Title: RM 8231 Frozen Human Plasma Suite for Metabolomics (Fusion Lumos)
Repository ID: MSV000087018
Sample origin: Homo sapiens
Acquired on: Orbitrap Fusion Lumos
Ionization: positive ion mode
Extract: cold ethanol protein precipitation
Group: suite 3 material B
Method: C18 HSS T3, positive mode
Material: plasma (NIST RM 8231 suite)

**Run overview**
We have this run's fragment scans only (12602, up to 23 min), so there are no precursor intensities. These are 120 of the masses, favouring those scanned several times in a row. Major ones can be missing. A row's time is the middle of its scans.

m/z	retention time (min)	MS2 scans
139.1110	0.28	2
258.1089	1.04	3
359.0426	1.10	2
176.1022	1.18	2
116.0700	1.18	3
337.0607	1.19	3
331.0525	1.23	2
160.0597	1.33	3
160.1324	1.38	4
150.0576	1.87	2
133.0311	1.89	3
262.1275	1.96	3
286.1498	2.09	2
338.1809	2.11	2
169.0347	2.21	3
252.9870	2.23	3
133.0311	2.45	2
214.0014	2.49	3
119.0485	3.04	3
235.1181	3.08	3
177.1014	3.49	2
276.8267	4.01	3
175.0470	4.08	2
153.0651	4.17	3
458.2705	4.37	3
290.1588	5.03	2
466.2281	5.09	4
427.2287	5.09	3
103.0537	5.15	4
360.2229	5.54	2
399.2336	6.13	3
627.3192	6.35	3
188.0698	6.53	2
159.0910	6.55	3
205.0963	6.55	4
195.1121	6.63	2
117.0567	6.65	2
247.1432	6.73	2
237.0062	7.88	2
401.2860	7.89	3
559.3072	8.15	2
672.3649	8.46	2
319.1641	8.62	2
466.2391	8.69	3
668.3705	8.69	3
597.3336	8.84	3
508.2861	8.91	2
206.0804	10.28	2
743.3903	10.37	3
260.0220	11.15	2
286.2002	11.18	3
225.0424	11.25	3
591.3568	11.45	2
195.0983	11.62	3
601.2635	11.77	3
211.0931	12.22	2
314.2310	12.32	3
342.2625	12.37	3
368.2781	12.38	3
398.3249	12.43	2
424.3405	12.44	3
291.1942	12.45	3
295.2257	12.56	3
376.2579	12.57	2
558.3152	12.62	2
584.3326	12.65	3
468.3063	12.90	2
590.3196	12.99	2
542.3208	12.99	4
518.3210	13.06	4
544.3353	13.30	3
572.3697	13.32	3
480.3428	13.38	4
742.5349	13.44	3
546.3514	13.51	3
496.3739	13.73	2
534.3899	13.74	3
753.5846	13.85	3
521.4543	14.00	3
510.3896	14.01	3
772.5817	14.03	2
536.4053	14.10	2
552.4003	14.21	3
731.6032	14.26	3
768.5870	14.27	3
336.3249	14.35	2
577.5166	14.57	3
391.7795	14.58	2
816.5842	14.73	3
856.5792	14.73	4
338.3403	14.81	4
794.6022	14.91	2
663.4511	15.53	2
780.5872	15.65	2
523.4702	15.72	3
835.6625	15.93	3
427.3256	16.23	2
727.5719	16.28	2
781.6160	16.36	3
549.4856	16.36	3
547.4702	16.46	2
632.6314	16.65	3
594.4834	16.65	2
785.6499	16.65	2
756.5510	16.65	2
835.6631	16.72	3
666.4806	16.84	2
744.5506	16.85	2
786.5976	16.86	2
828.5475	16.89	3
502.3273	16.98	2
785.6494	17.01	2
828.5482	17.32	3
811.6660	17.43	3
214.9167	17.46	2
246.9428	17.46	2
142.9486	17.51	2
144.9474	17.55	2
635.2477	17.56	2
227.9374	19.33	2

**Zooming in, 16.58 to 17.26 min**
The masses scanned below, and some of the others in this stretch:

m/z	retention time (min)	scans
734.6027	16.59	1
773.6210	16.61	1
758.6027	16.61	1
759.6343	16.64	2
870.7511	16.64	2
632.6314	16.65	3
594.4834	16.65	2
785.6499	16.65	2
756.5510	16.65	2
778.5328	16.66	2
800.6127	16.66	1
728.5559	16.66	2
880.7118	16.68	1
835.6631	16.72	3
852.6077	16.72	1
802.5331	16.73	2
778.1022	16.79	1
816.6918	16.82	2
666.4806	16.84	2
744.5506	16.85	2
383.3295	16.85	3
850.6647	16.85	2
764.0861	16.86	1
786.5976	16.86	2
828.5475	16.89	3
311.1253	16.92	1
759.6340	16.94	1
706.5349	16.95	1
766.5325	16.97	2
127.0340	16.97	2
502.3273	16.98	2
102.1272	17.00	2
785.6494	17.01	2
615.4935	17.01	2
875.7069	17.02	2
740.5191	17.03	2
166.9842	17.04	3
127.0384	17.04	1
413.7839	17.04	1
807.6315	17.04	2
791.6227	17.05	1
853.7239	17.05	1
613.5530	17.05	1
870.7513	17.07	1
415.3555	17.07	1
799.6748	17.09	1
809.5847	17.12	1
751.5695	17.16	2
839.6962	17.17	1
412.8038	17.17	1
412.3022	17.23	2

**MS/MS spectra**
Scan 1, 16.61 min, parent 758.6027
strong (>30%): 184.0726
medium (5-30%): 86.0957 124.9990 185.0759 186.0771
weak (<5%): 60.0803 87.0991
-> Ion formula C43H85NO7P+; adduct and structure open. Likely class: Glycerophospholipids. This scan alone may not settle the call.
Fragment ions: 184.0726: C5H15NO4P+ | 124.9990: C2H6O4P+ | 86.0957: C5H12N+

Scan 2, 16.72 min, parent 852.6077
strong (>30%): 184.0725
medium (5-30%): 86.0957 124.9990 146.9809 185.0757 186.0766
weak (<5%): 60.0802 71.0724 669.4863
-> Probably PC 40:5;O, C48H86NO9P, as [M+H]+.
Fragment ions: 184.0725: C5H15NO4P+ | 124.9990: C2H6O4P+ | 86.0957: C5H12N+

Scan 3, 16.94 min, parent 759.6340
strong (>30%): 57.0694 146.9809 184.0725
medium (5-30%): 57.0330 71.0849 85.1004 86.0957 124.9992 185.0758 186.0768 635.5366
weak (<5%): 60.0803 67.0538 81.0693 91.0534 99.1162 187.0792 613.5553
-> Likely formula C43H87N2O6P ([M+H]+, ion C43H88N2O6P+). Likely class: Sphingolipids.
Fragment ions: 184.0725: C5H15NO4P+ | 124.9992: C2H6O4P+ | 86.0957: C5H12N+ | 85.1004: C6H13+ | 71.0849: C5H11+ | 57.0694: C4H9+ | 57.0330: C3H5O+

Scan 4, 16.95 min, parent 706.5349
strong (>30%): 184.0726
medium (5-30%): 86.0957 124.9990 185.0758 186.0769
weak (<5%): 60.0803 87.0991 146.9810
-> Likely formula C38H76NO8P ([M+H]+, ion C38H77NO8P+). Likely class: Glycerophospholipids.
Fragment ions: 184.0726: C5H15NO4P+ | 124.9990: C2H6O4P+ | 86.0957: C5H12N+

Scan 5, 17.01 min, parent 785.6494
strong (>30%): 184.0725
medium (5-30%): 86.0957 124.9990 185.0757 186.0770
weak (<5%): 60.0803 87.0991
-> Fragments are those of a sphingomyelin. Mass fits SM 40:2;O2, C45H89N2O6P, as [M+H]+. Sum composition; the individual chains are not resolved.
Fragment ions: 184.0725: C5H15NO4P+ | 124.9990: C2H6O4P+ | 86.0957: C5H12N+

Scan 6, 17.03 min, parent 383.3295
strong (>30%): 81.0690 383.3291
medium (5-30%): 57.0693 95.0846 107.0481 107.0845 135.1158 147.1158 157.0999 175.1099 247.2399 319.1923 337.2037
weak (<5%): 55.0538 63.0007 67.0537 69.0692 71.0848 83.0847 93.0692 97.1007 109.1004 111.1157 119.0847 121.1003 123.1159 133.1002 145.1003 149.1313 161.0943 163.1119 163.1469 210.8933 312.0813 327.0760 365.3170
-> Tentatively 3,5-cholestadien-7-one, CC(C)CCCC(C)C1CCC2C3C(=O)C=C4C=CCCC4(C)C3CCC12C or a related isomer (C27H42O, [M+H]+). Likely class: Steroids and steroid derivatives.
Fragment ions: 383.3291: precursor | 365.3170: C27H41+ loss of H2O | 247.2399: C18H31+ loss of C9H12O | 175.1099: C12H15O+ | 163.1469: C12H19+ | 161.0943: C11H13O+ | 157.0999: C12H13+ | 149.1313: C11H17+ | 147.1158: C11H15+ | 145.1003: C11H13+ | 135.1158: C10H15+ | 133.1002: C10H13+ | 123.1159: C9H15+ | 121.1003: C9H13+ | 119.0847: C9H11+ | 111.1157: C8H15+ | 109.1004: C8H13+ | 107.0845: C8H11+ | 107.0481: C7H7O+ | 97.1007: C7H13+ | 95.0846: C7H11+ | 93.0692: C7H9+ | 83.0847: C6H11+ | 81.0690: C6H9+ | 71.0848: C5H11+ | 69.0692: C5H9+ | 67.0537: C5H7+ | 57.0693: C4H9+ | 55.0538: C4H7+
Structure candidates for C27H42O [M+H]+, most likely first: 3,5-cholestadien-7-one, CC(C)CCCC(C)C1CCC2C3C(=O)C=C4C=CCCC4(C)C3CCC12C: 41% | CC(C)CCCC(C)C1CCC2C3=CC=C4CC(=O)CCC4(C)C3CCC21C: 20% | CC(C)CCCC(C)C1CCC2C3=CC(=O)C4CC=CCC4(C)C3CCC21C: 6% | something else: 33%

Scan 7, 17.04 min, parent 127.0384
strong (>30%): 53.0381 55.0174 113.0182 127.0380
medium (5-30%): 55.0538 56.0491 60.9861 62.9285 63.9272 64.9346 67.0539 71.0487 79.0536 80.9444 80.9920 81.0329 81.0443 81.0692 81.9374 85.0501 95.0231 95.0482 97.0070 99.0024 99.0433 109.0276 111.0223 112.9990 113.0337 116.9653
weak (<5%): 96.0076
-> Ion formula C6H7O3+; adduct and structure open.

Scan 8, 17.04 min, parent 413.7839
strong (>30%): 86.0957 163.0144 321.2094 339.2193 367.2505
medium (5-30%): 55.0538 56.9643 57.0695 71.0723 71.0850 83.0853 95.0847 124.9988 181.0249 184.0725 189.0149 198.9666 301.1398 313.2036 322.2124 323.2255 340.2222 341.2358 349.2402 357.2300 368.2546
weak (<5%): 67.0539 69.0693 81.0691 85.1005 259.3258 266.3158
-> Small ions: 95.0847 C7H11+, 86.0957 C5H12N+, 83.0853 C6H11+, 71.0850 C5H11+, 57.0695 C4H9+, 55.0538 C4H7+. Formula: undetermined. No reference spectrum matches.

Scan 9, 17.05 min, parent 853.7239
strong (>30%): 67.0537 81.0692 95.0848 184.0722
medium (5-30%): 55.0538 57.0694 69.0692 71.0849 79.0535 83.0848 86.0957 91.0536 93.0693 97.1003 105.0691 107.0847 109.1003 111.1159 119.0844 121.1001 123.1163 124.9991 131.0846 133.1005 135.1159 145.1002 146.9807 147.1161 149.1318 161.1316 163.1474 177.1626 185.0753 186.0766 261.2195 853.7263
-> Small ions: 163.1474 C12H19+, 161.1316 C12H17+, 149.1318 C11H17+, 147.1161 C11H15+, 145.1002 C11H13+, 135.1159 C10H15+, 133.1005 C10H13+, 131.0846 C10H11+, 123.1163 C9H15+, 121.1001 C9H13+, 119.0844 C9H11+, 111.1159 C8H15+, 109.1003 C8H13+, 107.0847 C8H11+, 105.0691 C8H9+, 97.1003 C7H13+, 95.0848 C7H11+, 93.0693 C7H9+, 91.0536 C7H7+, 86.0957 C5H12N+, 83.0848 C6H11+, 81.0692 C6H9+, 79.0535 C6H7+, 71.0849 C5H11+, 69.0692 C5H9+, 67.0537 C5H7+, 57.0694 C4H9+, 55.0538 C4H7+. Formula: undetermined. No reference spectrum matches.

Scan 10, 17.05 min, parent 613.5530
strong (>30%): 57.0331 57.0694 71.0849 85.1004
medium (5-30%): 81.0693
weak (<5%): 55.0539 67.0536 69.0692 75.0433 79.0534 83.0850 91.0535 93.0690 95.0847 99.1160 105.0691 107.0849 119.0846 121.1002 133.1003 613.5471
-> Candidate ion formulas, none certain: C41H73O3+, score 0.89. If right, neutral C41H72O3, [M+H]+. Under C41H73O3+: assigned product ions: 99.1160 C7H15+, 91.0535 C7H7+, 85.1004 C6H13+, 81.0693 C6H9+, 71.0849 C5H11+, 67.0536 C5H7+, 57.0694 C4H9+, 57.0331 C3H5O+. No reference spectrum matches.

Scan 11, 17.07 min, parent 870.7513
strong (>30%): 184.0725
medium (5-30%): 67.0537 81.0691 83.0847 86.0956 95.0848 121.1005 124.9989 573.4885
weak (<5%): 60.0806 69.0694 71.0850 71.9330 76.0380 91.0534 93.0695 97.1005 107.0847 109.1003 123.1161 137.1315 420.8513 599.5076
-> Small ions: 121.1005 C9H13+, 95.0848 C7H11+, 86.0956 C5H12N+, 83.0847 C6H11+, 81.0691 C6H9+, 67.0537 C5H7+. Formula: undetermined. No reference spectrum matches.

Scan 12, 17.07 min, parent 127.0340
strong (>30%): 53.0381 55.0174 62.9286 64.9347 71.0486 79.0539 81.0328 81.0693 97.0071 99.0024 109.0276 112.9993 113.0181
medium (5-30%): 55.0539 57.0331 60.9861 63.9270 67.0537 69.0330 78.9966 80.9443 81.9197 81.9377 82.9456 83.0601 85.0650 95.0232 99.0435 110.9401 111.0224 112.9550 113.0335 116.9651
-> Precursor loses C2H4 to 99.0024. Small ions: 53.0381 C4H5+. Formula: undetermined. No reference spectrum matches.

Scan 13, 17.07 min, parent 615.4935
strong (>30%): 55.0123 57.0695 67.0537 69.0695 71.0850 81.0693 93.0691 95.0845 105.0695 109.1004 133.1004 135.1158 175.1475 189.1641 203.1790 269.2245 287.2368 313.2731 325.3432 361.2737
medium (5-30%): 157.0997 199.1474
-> Ion formula probably C39H67O5+. This scan alone may not settle the call.
Fragment ions: 325.3432: C22H45O+ | 269.2245: C20H29+ | 199.1474: C15H19+ | 175.1475: C13H19+ | 157.0997: C12H13+ | 135.1158: C10H15+ | 133.1004: C10H13+ | 109.1004: C8H13+ | 105.0695: C8H9+ | 95.0845: C7H11+ | 93.0691: C7H9+ | 81.0693: C6H9+ | 71.0850: C5H11+ | 69.0695: C5H9+ | 67.0537: C5H7+ | 57.0695: C4H9+

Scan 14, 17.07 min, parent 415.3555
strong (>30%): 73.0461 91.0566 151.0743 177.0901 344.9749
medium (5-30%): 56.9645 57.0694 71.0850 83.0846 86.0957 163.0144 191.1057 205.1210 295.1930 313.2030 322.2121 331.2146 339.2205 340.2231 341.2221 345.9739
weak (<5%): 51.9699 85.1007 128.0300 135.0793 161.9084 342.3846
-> Small ions: 151.0743 C9H11O2+, 86.0957 C5H12N+, 83.0846 C6H11+, 71.0850 C5H11+, 57.0694 C4H9+. Often a marker: 86.0957 (leucine or isoleucine immonium); isomers are possible. Formula: undetermined. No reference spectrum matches.

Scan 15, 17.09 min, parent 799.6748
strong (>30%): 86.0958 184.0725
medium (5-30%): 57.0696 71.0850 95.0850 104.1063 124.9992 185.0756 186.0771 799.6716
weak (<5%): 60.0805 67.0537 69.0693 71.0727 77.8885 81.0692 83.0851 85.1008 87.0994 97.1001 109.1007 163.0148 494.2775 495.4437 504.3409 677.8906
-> Small ions: 104.1063 C5H14NO+, 95.0850 C7H11+, 86.0958 C5H12N+, 71.0850 C5H11+, 57.0696 C4H9+. Formula: undetermined. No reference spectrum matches.

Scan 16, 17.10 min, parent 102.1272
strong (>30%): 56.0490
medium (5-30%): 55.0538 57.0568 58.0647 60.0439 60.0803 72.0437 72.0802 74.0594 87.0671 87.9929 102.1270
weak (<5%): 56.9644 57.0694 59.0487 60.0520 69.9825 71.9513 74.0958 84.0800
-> Likely formula C6H15N ([M+H]+, ion C6H16N+).

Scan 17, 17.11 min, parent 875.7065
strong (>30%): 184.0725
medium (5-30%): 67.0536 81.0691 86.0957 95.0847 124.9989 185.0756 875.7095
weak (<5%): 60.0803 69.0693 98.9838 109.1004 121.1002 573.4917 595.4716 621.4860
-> Small ions: 95.0847 C7H11+, 86.0957 C5H12N+, 81.0691 C6H9+, 67.0536 C5H7+. Formula: undetermined. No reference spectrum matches.

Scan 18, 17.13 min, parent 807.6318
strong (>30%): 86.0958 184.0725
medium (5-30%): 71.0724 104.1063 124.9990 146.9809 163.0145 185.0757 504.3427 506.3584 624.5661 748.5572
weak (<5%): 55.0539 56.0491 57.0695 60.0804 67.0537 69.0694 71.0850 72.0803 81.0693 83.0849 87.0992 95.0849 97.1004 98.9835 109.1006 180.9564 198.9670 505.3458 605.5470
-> Comes out with scan 5, and together they fit one molecule, C45H89N2O6P, as [M+H]+ there and [M+Na]+ here. So this ion is probably C45H89N2NaO6P+.
Fragment ions: 748.5572: C42H80NNaO6P+ loss of C3H9N | 506.3584: C26H53NO6P+ | 504.3427: C26H51NO6P+ | 146.9809: C2H5NaO4P+ | 104.1063: C5H14NO+ | 95.0849: C7H11+ | 86.0958: C5H12N+ | 81.0693: C6H9+

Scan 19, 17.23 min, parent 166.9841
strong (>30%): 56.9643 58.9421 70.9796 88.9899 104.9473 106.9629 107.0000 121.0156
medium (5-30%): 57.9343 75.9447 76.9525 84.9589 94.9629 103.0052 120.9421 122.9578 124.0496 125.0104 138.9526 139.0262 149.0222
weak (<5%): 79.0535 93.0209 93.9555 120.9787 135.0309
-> Reads as inorganic or metal-containing ion.

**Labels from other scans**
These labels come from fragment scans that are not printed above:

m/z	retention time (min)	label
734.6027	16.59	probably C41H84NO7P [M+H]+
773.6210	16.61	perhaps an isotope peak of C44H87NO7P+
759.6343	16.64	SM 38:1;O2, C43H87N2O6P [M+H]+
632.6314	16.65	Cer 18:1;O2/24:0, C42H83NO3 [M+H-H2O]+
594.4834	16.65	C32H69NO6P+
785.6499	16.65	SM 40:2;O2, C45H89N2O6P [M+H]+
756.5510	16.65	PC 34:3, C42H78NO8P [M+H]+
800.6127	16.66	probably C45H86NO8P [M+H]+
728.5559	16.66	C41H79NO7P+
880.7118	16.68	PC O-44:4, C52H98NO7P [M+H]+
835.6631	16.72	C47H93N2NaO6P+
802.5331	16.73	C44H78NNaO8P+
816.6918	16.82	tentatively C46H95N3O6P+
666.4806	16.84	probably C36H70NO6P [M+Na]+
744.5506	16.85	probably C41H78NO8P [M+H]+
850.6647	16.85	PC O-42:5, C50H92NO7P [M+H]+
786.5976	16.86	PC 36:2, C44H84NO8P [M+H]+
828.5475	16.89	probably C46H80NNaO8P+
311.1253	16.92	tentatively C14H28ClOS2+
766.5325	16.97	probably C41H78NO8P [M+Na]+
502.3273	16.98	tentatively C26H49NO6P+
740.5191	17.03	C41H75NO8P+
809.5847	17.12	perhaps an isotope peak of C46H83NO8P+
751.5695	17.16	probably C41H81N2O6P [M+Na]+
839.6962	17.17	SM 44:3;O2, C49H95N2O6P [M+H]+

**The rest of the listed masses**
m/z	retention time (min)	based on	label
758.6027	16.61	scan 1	probably C43H85NO7P+
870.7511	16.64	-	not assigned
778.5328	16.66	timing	probably [M+Na]+ of the molecule that gives 756.5510 (PC 34:3)
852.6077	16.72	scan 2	likely PC 40:5;O, C48H86NO9P [M+H]+
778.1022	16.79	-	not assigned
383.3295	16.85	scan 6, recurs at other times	tentatively 3,5-cholestadien-7-one or an isomer, C27H42O [M+H]+ (perhaps background, or a peak's tail)
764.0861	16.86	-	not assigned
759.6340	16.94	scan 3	probably C43H87N2O6P [M+H]+
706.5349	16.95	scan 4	probably C38H76NO8P [M+H]+
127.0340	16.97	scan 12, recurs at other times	not assigned (perhaps background, or a peak's tail)
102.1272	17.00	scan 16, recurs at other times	probably C6H15N [M+H]+ (perhaps background, or a peak's tail)
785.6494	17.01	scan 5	SM 40:2;O2, C45H89N2O6P [M+H]+
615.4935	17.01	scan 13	tentatively C39H67O5+
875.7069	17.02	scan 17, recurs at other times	not assigned (perhaps background, or a peak's tail)
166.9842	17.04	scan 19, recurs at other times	probably an inorganic or metal-containing ion (perhaps background, or a peak's tail)
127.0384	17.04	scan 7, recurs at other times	probably C6H7O3+ (perhaps background, or a peak's tail)
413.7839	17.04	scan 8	not assigned
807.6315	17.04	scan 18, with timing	probably [M+Na]+ of the molecule that gives 785.6494 (SM 40:2;O2)
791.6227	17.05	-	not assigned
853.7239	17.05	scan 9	not assigned
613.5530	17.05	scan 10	not assigned
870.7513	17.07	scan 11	not assigned
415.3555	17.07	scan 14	not assigned
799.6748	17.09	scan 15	not assigned
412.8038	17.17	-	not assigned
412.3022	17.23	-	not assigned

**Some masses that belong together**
- At 16.65 min, 2 masses probably come from one molecule, PC 34:3 (C42H78NO8P): 756.5510 [M+H]+ and 778.5328 [M+Na]+.
- At 17.01 min, 2 masses probably come from one molecule, SM 40:2;O2 (C45H89N2O6P): 785.6494 [M+H]+ and 807.6315 [M+Na]+.